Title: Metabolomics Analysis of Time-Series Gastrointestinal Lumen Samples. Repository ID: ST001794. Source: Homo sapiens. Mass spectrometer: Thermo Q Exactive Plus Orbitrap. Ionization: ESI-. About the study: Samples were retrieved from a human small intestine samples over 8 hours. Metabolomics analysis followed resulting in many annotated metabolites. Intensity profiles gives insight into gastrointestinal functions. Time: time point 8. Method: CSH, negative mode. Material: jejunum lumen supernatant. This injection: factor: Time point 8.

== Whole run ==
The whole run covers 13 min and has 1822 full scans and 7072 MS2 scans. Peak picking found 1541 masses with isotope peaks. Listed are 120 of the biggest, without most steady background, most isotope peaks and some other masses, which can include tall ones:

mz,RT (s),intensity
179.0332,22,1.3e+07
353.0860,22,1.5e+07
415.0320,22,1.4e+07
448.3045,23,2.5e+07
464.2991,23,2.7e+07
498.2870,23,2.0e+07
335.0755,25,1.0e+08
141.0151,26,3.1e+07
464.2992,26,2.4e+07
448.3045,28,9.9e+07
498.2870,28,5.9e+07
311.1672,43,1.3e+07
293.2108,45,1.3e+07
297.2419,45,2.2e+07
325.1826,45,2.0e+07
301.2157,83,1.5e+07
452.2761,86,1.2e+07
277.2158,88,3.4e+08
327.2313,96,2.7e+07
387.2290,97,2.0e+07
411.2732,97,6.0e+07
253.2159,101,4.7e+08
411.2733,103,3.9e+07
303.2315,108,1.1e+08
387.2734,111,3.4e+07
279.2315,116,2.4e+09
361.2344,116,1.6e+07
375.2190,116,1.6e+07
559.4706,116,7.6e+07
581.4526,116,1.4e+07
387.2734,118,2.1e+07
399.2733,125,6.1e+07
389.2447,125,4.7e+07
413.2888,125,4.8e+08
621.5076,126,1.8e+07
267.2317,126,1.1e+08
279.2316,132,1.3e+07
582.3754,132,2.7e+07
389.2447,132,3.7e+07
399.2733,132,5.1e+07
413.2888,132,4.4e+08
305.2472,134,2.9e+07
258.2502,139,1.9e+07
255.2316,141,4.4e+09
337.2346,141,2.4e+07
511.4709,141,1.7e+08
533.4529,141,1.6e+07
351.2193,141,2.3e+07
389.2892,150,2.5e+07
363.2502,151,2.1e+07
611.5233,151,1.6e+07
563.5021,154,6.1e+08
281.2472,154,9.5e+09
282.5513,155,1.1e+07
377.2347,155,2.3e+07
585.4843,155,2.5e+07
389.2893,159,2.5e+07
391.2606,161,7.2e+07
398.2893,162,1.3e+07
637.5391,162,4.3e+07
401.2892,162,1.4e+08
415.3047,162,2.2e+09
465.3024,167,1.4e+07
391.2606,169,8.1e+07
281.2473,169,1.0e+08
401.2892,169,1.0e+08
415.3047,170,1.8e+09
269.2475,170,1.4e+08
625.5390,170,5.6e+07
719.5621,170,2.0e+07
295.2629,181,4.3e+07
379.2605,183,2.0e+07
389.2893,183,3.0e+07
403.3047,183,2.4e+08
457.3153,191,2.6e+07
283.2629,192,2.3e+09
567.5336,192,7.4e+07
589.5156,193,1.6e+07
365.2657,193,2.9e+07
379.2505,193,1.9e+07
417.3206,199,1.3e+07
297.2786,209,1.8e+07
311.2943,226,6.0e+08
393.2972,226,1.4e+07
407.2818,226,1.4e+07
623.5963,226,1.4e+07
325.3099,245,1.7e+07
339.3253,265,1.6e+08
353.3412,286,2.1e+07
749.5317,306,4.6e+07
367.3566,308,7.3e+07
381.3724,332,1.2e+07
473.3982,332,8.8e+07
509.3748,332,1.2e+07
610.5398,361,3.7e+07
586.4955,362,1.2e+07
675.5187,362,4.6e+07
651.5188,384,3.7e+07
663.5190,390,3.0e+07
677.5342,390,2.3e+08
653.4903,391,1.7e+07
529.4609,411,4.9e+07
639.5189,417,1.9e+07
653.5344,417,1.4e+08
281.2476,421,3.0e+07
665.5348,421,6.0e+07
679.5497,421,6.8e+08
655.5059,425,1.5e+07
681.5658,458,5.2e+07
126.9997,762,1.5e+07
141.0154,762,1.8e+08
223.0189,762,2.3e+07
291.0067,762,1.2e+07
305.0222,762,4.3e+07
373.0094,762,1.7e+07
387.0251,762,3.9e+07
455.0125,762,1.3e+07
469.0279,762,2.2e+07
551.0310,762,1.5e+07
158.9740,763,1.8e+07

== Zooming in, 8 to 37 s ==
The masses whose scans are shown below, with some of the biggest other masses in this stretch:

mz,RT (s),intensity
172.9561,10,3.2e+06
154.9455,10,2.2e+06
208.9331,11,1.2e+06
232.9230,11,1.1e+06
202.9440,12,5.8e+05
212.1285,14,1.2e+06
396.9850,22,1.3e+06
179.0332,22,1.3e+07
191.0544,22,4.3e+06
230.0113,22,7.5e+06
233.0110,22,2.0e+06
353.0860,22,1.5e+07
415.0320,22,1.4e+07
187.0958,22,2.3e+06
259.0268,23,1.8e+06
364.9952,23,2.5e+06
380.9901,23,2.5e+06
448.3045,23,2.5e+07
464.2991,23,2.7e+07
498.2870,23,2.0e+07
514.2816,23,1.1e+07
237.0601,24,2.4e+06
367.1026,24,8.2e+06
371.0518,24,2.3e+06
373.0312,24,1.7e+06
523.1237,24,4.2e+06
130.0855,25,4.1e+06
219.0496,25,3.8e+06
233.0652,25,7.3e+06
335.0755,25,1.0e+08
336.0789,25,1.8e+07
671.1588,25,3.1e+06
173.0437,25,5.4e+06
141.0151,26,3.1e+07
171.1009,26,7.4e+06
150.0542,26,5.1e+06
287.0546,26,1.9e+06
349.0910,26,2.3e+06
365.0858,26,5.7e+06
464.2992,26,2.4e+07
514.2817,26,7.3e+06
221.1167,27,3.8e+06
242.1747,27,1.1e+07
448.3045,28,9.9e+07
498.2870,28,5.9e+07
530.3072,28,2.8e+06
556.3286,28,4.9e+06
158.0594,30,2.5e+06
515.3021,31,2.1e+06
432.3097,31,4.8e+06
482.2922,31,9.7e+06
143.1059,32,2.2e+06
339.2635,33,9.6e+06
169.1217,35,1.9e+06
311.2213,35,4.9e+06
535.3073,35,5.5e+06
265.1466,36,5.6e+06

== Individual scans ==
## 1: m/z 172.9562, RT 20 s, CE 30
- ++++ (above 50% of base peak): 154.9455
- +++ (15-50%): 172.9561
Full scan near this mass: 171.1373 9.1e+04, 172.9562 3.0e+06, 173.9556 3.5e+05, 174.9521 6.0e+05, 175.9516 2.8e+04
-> Ion formula probably C7H3Cl2O-. May be an in-source fragment.

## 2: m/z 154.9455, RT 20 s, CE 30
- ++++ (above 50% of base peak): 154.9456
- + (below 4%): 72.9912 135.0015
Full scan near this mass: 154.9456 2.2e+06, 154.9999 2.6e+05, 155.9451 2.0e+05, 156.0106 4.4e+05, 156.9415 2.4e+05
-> Ion formula probably C7HCl2-. May be an in-source fragment.

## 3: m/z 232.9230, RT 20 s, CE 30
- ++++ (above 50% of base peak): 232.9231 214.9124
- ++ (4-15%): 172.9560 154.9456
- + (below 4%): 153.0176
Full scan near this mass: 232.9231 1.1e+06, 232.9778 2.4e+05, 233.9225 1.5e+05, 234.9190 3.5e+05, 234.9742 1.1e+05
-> Likely inorganic or metal-containing ion.

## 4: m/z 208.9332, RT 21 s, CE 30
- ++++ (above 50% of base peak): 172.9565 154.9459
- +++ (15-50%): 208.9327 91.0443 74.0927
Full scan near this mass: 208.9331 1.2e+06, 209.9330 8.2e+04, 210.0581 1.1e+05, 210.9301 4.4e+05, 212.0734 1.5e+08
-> Likely formula C7H5Cl3O ([M-H]-, ion C7H4Cl3O-).
Annotated peaks:
  m/z 172.9565 C7H3Cl2O-
  m/z 208.9327 C7H4Cl3O- (precursor)

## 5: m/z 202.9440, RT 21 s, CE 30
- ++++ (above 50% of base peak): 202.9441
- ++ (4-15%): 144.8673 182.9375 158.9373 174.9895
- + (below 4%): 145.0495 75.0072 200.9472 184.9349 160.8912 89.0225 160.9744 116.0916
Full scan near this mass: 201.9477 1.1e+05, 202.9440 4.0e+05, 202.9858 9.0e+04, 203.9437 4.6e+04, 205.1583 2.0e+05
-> Likely inorganic or metal-containing ion.

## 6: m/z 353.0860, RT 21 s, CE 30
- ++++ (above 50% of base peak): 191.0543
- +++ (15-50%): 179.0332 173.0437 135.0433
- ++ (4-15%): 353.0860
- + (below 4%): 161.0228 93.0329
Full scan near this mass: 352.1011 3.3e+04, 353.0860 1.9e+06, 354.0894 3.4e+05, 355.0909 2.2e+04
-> C16H18O9, seen as [M-H]-. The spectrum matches Chlorogenic Acid, O=C(C=Cc1ccc(O)c(O)c1)OC1CC(O)(C(=O)O)CC(O)C1O (MSI level 2). The spectrum does not separate it from Cryptochlorogenic acid (O=C(C=Cc1ccc(O)c(O)c1)OC1C(O)CC(O)(C(=O)O)CC1O).
Annotated peaks:
  m/z 135.0433 C8H7O2-
  m/z 161.0228 C9H5O3-
  m/z 173.0437 C7H9O5-
  m/z 179.0332 C9H7O4-
  m/z 191.0543 C7H11O6-
  m/z 353.0860 C16H17O9- (precursor)

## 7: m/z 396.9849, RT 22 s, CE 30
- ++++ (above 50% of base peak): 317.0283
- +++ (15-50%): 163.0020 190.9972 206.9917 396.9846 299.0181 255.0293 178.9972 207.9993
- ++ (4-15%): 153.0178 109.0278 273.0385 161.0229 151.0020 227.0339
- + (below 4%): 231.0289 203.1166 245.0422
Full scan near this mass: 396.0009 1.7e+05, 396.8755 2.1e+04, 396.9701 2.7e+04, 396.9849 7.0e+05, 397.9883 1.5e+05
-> Ion formula probably C15H9O11S-.
Annotated peaks:
  m/z 153.0178 C7H5O4-
  m/z 161.0229 C9H5O3-
  m/z 227.0339 C13H7O4-
  m/z 273.0385 C14H9O6-
  m/z 317.0283 C15H9O8-
  m/z 396.9846 C15H9O11S- (precursor)
Ranked candidates for C15H10O11S [M-H]-:
  O=c1c(O)c(-c2cc(O)c(O)c(OS(=O)(=O)O)c2)oc2cc(O)cc(O)c12 (0.11)
  O=c1c(O)c(-c2cc(O)c(O)c(O)c2)oc2c(S(=O)(=O)O)c(O)cc(O)c12 (0.07)
  O=c1c(OS(=O)(=O)O)c(-c2cc(O)c(O)c(O)c2)oc2cc(O)cc(O)c12 (0.05)
  none of these (0.77)

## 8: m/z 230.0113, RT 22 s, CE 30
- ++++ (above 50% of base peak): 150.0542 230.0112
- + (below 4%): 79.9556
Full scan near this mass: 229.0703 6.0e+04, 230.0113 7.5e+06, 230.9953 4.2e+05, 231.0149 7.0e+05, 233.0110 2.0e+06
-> [M-H]- of C8H9NO5S: Paracetamol sulfate, CC(=O)Nc1ccc(OS(=O)(=O)O)cc1.
Annotated peaks:
  m/z 150.0542 C8H8NO2-
  m/z 230.0112 C8H8NO5S- (precursor)
Ranked candidates for C8H9NO5S [M-H]-:
  Paracetamol sulfate, CC(=O)Nc1ccc(OS(=O)(=O)O)cc1 (0.96)
  none of these (0.04)

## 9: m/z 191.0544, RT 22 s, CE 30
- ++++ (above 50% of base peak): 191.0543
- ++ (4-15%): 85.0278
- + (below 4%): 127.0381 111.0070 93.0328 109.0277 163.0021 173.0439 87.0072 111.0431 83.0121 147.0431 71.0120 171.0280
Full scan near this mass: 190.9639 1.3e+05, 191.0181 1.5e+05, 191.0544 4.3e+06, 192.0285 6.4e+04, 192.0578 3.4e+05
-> Elutes with scan 6, whose fragments include this mass, so it may be a piece formed before the scan. From this scan alone: [M-H]- of Quinic acid (C7H12O6); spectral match. OC1CC(O)(C(=O)O)CC(O)C1O.
Annotated peaks:
  m/z 85.0278 C4H5O2-
  m/z 87.0072 C3H3O3-
  m/z 93.0328 C6H5O-
  m/z 109.0277 C6H5O2-
  m/z 127.0381 C6H7O3-
  m/z 173.0439 C7H9O5-
  m/z 191.0543 C7H11O6- (precursor)

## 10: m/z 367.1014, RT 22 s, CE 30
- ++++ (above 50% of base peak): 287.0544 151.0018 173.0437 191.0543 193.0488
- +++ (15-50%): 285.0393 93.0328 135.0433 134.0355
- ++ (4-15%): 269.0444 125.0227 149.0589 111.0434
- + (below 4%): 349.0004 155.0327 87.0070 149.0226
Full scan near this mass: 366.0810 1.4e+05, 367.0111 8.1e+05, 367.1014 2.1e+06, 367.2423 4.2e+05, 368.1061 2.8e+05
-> [M-H]- of C17H20O9: 3-O-Feruloylquinic acid, COc1cc(C=CC(=O)OC2CC(O)(C(=O)O)CC(O)C2O)ccc1O, or an isomer much like it. Class: Organooxygen compounds.
Annotated peaks:
  m/z 93.0328 C6H5O-
  m/z 111.0434 C6H7O2-
  m/z 125.0227 C6H5O3-
  m/z 134.0355 C8H6O2-•
  m/z 135.0433 C8H7O2-
  m/z 149.0589 C9H9O2-
  m/z 173.0437 C7H9O5-
  m/z 191.0543 C7H11O6-
  m/z 193.0488 C10H9O4-
  m/z 269.0444 C15H9O5-
  m/z 285.0393 C15H9O6-
  m/z 287.0544 C15H11O6-
Ranked candidates for C17H20O9 [M-H]-:
  3-O-Feruloylquinic acid, COc1cc(C=CC(=O)OC2CC(O)(C(=O)O)CC(O)C2O)ccc1O (0.48)
  4-Feruloylquinic acid, COc1cc(C=CC(=O)OC2C(O)CC(O)(C(=O)O)CC2O)ccc1O (0.07)
  COc1ccc(C=CC(=O)OC2CC(O)(C(=O)O)CC(O)C2O)cc1O (0.07)
  COc1ccc(C=CC(=O)OC2C(O)CC(O)(C(=O)O)CC2O)cc1O (0.04)
  none of these (0.34)

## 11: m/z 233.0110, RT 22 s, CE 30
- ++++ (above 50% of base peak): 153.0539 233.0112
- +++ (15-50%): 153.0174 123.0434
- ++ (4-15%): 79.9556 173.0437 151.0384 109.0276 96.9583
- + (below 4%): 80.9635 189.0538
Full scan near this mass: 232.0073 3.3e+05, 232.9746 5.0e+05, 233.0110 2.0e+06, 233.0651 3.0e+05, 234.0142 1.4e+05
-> Likely formula C8H10O6S ([M-H]-, ion C8H9O6S-). Class: Organic sulfuric acids and derivatives.
Annotated peaks:
  m/z 96.9583 HO4S-
  m/z 109.0276 C6H5O2-
  m/z 123.0434 C7H7O2-
  m/z 151.0384 C8H7O3-
  m/z 153.0174 C7H5O4-
  m/z 153.0539 C8H9O3-
  m/z 173.0437 C7H9O5-
  m/z 233.0112 C8H9O6S- (precursor)
Ranked candidates for C8H10O6S [M-H]-:
  Hydroxy Tyrosol 4-Sulfate, O=S(=O)(O)Oc1ccc(CCO)cc1O (0.09)
  Hydroxytyrosol 3'-sulfate, O=S(=O)(O)Oc1cc(CCO)ccc1O (0.06)
  none of these (0.85)

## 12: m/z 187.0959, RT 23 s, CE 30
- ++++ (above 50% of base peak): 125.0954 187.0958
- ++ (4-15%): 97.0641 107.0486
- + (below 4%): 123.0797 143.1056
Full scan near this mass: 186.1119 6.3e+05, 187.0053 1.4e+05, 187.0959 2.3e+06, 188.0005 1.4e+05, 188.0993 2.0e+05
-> Level 2: Azelaic acid | C9H16O4 | [M-H]- | C(CCCCC(=O)O)CCC(=O)O Lipid shorthand: FA 9:1;O2.
Annotated peaks:
  m/z 97.0641 C6H9O-
  m/z 123.0797 C8H11O-
  m/z 125.0954 C8H13O-
  m/z 187.0958 C9H15O4- (precursor)

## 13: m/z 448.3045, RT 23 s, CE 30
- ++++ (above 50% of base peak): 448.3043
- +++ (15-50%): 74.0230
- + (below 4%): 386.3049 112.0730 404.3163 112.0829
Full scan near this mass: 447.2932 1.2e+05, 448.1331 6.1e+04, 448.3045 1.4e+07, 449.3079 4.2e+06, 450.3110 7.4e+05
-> Ion formula C26H42NO5-; adduct and structure open. This scan alone may not settle the call.

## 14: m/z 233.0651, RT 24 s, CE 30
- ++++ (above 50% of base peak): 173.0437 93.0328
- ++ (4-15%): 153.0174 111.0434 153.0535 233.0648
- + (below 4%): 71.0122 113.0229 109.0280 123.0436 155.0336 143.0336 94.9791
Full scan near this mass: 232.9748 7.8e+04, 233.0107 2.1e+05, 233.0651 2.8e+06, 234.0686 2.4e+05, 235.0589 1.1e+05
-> Ion formula probably C9H13O7-.
Annotated peaks:
  m/z 93.0328 C6H5O-
  m/z 111.0434 C6H7O2-
  m/z 153.0174 C7H5O4-
  m/z 153.0535 C8H9O3-
  m/z 173.0437 C7H9O5-
  m/z 233.0648 C9H13O7- (precursor)

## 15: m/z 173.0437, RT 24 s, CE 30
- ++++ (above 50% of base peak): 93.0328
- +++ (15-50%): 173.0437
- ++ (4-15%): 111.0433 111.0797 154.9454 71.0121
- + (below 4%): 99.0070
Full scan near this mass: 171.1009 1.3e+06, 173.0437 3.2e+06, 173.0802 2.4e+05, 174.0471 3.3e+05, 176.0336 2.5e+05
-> Elutes with scan 14, and together they fit one molecule, C7H10O5, as [M+CH3COO]- there and [M-H]- here. [M-H]-, C7H10O5, O=C(O)C1=CC(O)C(O)C(O)C1, shikimic acid [level 2].
Annotated peaks:
  m/z 93.0328 C6H5O-
  m/z 111.0433 C6H7O2-
  m/z 173.0437 C7H9O5- (precursor)

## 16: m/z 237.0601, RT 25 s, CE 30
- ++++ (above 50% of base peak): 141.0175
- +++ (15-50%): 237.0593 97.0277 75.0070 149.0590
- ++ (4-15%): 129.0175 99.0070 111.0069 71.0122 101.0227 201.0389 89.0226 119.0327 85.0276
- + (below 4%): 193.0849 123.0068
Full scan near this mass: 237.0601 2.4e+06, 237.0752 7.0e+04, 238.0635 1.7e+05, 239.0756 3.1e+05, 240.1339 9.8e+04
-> Ion formula C8H13O8-; adduct and structure open.
Annotated peaks:
  m/z 71.0122 C3H3O2-
  m/z 97.0277 C5H5O2-
  m/z 99.0070 C4H3O3-
  m/z 101.0227 C4H5O3-
  m/z 111.0069 C5H3O3-
  m/z 129.0175 C5H5O4-
  m/z 141.0175 C6H5O4-
  m/z 201.0389 C8H9O6-
  m/z 237.0593 C8H13O8- (precursor)

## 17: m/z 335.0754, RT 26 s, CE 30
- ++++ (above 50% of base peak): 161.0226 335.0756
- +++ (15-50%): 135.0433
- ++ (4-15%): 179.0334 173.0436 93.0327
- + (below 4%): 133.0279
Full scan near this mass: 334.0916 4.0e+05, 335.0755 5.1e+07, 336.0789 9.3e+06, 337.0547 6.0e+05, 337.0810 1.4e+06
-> Ion formula probably C16H15O8-.
Annotated peaks:
  m/z 135.0433 C8H7O2-
  m/z 161.0226 C9H5O3-
  m/z 173.0436 C7H9O5-
  m/z 179.0334 C9H7O4-
  m/z 335.0756 C16H15O8- (precursor)

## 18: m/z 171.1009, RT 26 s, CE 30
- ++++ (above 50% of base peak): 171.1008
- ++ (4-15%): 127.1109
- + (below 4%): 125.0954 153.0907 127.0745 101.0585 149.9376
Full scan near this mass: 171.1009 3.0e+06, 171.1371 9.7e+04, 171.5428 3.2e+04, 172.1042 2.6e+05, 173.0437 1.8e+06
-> Ion formula C9H15O3-; adduct and structure open.
Annotated peaks:
  m/z 125.0954 C8H13O-
  m/z 127.0745 C7H11O2-
  m/z 127.1109 C8H15O-
  m/z 153.0907 C9H13O2-
  m/z 171.1008 C9H15O3- (precursor)

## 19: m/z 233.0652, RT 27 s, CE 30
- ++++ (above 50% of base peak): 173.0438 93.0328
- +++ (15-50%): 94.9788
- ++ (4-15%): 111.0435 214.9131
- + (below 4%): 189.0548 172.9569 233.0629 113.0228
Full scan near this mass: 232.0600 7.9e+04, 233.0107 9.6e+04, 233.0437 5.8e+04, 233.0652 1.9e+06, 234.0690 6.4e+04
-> Comes out with scan 15, and the two masses fit one molecule, C7H10O5, as [M-H]- there and [M+CH3COO]- here. The ion is then C9H13O7-.
Annotated peaks:
  m/z 93.0328 C6H5O-
  m/z 111.0435 C6H7O2-
  m/z 173.0438 C7H9O5-
  m/z 233.0629 C9H13O7- (precursor)

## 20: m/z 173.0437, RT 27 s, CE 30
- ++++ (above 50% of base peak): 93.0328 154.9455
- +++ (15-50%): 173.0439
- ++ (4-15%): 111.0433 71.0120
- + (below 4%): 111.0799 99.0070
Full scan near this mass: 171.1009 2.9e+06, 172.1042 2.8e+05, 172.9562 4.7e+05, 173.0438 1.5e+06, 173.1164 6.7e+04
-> Appears at about the same time as scan 14, and together they fit one molecule, C7H10O5, as [M+CH3COO]- there and [M-H]- here. The ion is then C7H9O5-.
Annotated peaks:
  m/z 93.0328 C6H5O-
  m/z 111.0433 C6H7O2-
  m/z 173.0439 C7H9O5- (precursor)
Ranked candidates for C7H10O5 [M-H]-:
  shikimic acid, O=C(O)C1=CC(O)C(O)C(O)C1 (0.21)
  3,4,5-trihydroxycyclohex-2-ene-1-carboxylic acid, O=C(O)C1C=C(O)C(O)C(O)C1 (0.12)
  5,6-dihydroxy-2-oxabicyclo[2.2.1]heptane-3-carboxylic acid, O=C(O)C1OC2CC1C(O)C2O (0.08)
  O=C(O)C1CC(=O)C(O)C(O)C1 (0.06)
  none of these (0.53)

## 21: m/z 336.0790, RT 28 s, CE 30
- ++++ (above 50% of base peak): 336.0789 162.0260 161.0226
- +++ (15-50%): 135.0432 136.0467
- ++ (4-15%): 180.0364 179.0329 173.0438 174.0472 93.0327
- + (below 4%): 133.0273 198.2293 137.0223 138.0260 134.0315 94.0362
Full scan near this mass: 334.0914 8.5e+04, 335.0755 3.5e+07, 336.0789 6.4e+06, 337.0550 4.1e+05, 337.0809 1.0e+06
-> Ion formula probably C16H15O8-. The selected precursor is its M+1 isotope peak.

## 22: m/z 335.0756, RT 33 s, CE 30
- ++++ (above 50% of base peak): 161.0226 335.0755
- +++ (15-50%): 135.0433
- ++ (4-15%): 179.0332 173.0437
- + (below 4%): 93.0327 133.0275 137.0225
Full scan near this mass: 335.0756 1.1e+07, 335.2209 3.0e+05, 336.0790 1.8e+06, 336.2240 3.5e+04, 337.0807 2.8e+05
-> Likely formula C16H16O8 ([M-H]-, ion C16H15O8-).
Annotated peaks:
  m/z 135.0433 C8H7O2-
  m/z 161.0226 C9H5O3-
  m/z 173.0437 C7H9O5-
  m/z 179.0332 C9H7O4-
  m/z 335.0755 C16H15O8- (precursor)
Ranked candidates for C16H16O8 [M-H]-:
  3-Caffeoylquinic acid lactone, O=C(C=Cc1ccc(O)c(O)c1)OC1CC2(O)CC(OC2=O)C1O (0.10)
  4-Caffeoyl-1,5-quinide, O=C(C=Cc1ccc(O)c(O)c1)OC1C(O)CC2(O)CC1OC2=O (0.09)
  4-o-caffeoylshikimic acid, O=C(C=Cc1ccc(O)c(O)c1)OC1C(O)C=C(C(=O)O)CC1O (0.04)
  Dactylifric acid, O=C(C=Cc1ccc(O)c(O)c1)OC1C=C(C(=O)O)CC(O)C1O (0.04)
  O=C(C=Cc1ccc(O)c(O)c1)OC1CC2(O)CC(O)C1OC2=O (0.03)
  none of these (0.70)

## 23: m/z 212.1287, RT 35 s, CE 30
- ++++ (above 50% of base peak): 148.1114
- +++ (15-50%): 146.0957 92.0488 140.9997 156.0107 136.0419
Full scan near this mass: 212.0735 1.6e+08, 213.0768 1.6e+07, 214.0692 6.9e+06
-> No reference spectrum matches. Ranked ion formulas (unconfirmed): C11H18NO3- 0.73. The first would be C11H19NO3 as [M-H]-. Under C11H18NO3-: fragments: 148.1114 C10H14N-, 146.0957 C10H12N-, 92.0488 C6H6N-. Precursor loses CH2O2 + H2O to 148.1114. The spectrum may be mixed.

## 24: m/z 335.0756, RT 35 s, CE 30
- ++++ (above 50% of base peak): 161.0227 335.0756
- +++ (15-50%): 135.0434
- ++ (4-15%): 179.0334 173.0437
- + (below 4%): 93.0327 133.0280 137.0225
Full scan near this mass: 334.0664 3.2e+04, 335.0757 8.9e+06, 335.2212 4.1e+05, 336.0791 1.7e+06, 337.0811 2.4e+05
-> Likely formula C16H16O8 ([M-H]-, ion C16H15O8-).
Annotated peaks:
  m/z 135.0434 C8H7O2-
  m/z 161.0227 C9H5O3-
  m/z 173.0437 C7H9O5-
  m/z 179.0334 C9H7O4-
  m/z 335.0756 C16H15O8- (precursor)
Ranked candidates for C16H16O8 [M-H]-:
  3-Caffeoylquinic acid lactone, O=C(C=Cc1ccc(O)c(O)c1)OC1CC2(O)CC(OC2=O)C1O (0.10)
  4-Caffeoyl-1,5-quinide, O=C(C=Cc1ccc(O)c(O)c1)OC1C(O)CC2(O)CC1OC2=O (0.09)
  4-o-caffeoylshikimic acid, O=C(C=Cc1ccc(O)c(O)c1)OC1C(O)C=C(C(=O)O)CC1O (0.04)
  Dactylifric acid, O=C(C=Cc1ccc(O)c(O)c1)OC1C=C(C(=O)O)CC(O)C1O (0.04)
  O=C(C=Cc1ccc(O)c(O)c1)OC1CC2(O)CC(O)C1OC2=O (0.03)
  none of these (0.70)

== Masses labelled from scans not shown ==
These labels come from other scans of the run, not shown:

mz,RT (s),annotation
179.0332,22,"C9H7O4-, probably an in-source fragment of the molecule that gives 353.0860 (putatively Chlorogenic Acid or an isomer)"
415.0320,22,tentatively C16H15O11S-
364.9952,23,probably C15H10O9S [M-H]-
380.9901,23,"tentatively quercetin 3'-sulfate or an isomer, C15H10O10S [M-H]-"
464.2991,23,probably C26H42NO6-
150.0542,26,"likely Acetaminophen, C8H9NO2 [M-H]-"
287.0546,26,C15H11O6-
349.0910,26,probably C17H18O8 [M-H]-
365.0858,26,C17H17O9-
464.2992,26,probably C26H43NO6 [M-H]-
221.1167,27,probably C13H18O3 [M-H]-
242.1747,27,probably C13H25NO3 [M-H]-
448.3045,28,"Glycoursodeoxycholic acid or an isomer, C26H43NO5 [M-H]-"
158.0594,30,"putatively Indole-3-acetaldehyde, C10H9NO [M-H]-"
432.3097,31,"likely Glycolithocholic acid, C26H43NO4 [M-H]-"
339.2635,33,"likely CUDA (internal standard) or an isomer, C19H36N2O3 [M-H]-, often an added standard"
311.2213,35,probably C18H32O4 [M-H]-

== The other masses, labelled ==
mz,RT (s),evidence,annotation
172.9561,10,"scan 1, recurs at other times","tentatively C7H3Cl2O- (perhaps background, or a peak's tail)"
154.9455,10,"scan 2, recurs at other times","tentatively C7HCl2- (perhaps background, or a peak's tail)"
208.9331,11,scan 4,probably C7H5Cl3O [M-H]-
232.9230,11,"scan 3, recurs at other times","probably an inorganic or metal-containing ion (perhaps background, or a peak's tail)"
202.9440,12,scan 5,probably an inorganic or metal-containing ion
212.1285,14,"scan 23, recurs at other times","not assigned (perhaps background, or a peak's tail)"
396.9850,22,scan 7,tentatively C15H9O11S-
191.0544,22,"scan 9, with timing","putatively Quinic acid, C7H12O6 [M-H]-, though it may just be an in-source fragment of the molecule that gives 353.0860 (putatively Chlorogenic Acid or an isomer)"
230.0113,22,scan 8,"Paracetamol sulfate, C8H9NO5S [M-H]-"
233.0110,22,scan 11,probably C8H10O6S [M-H]-
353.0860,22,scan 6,"putatively Chlorogenic Acid or an isomer, C16H18O9 [M-H]-"
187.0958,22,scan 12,"putatively Azelaic acid, C9H16O4 [M-H]-"
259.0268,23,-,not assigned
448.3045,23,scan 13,probably C26H42NO5-
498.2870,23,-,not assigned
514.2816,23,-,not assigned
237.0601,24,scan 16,C8H13O8-
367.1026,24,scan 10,"3-O-Feruloylquinic acid or an isomer, C17H20O9 [M-H]-"
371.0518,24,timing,probably [M+Cl]- of the molecule that gives 335.0755 (C16H16O8)
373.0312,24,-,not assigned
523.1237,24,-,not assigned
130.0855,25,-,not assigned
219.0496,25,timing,probably [M+HCOO]- of the molecule that gives 173.0437 (putatively shikimic acid)
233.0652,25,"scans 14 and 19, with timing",probably [M+CH3COO]- of the molecule that gives 173.0437 (putatively shikimic acid)
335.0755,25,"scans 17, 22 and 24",probably C16H16O8 [M-H]-
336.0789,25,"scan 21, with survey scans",probably an isotope peak of 335.0755
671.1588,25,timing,probably [2M-H]- of the molecule that gives 335.0755 (C16H16O8)
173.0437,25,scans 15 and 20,"putatively shikimic acid, C7H10O5 [M-H]-"
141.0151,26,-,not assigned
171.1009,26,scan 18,C9H15O3-
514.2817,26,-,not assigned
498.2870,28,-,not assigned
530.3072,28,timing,probably [M-H+CH3COONa]- of the molecule that gives 448.3045 (Glycoursodeoxycholic acid or an isomer)
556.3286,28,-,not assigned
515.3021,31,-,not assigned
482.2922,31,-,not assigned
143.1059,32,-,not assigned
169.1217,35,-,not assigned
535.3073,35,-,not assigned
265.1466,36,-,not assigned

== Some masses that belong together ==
- At 22 s, 2 masses probably come from one molecule, putatively Chlorogenic Acid or an isomer (C16H18O9): 353.0860 [M-H]- and 179.0332 fragment.
- At 25 s, 3 masses probably come from one molecule, C16H16O8: 335.0755 [M-H]-, 371.0518 [M+Cl]- and 671.1588 [2M-H]-.
- At 25 s, 3 masses probably come from one molecule, putatively shikimic acid (C7H10O5): 173.0437 [M-H]-, 219.0496 [M+HCOO]- and 233.0652 [M+CH3COO]-.
- At 28 s, 2 masses probably come from one molecule, Glycoursodeoxycholic acid or an isomer (C26H43NO5): 448.3045 [M-H]- and 530.3072 [M-H+CH3COONa]-.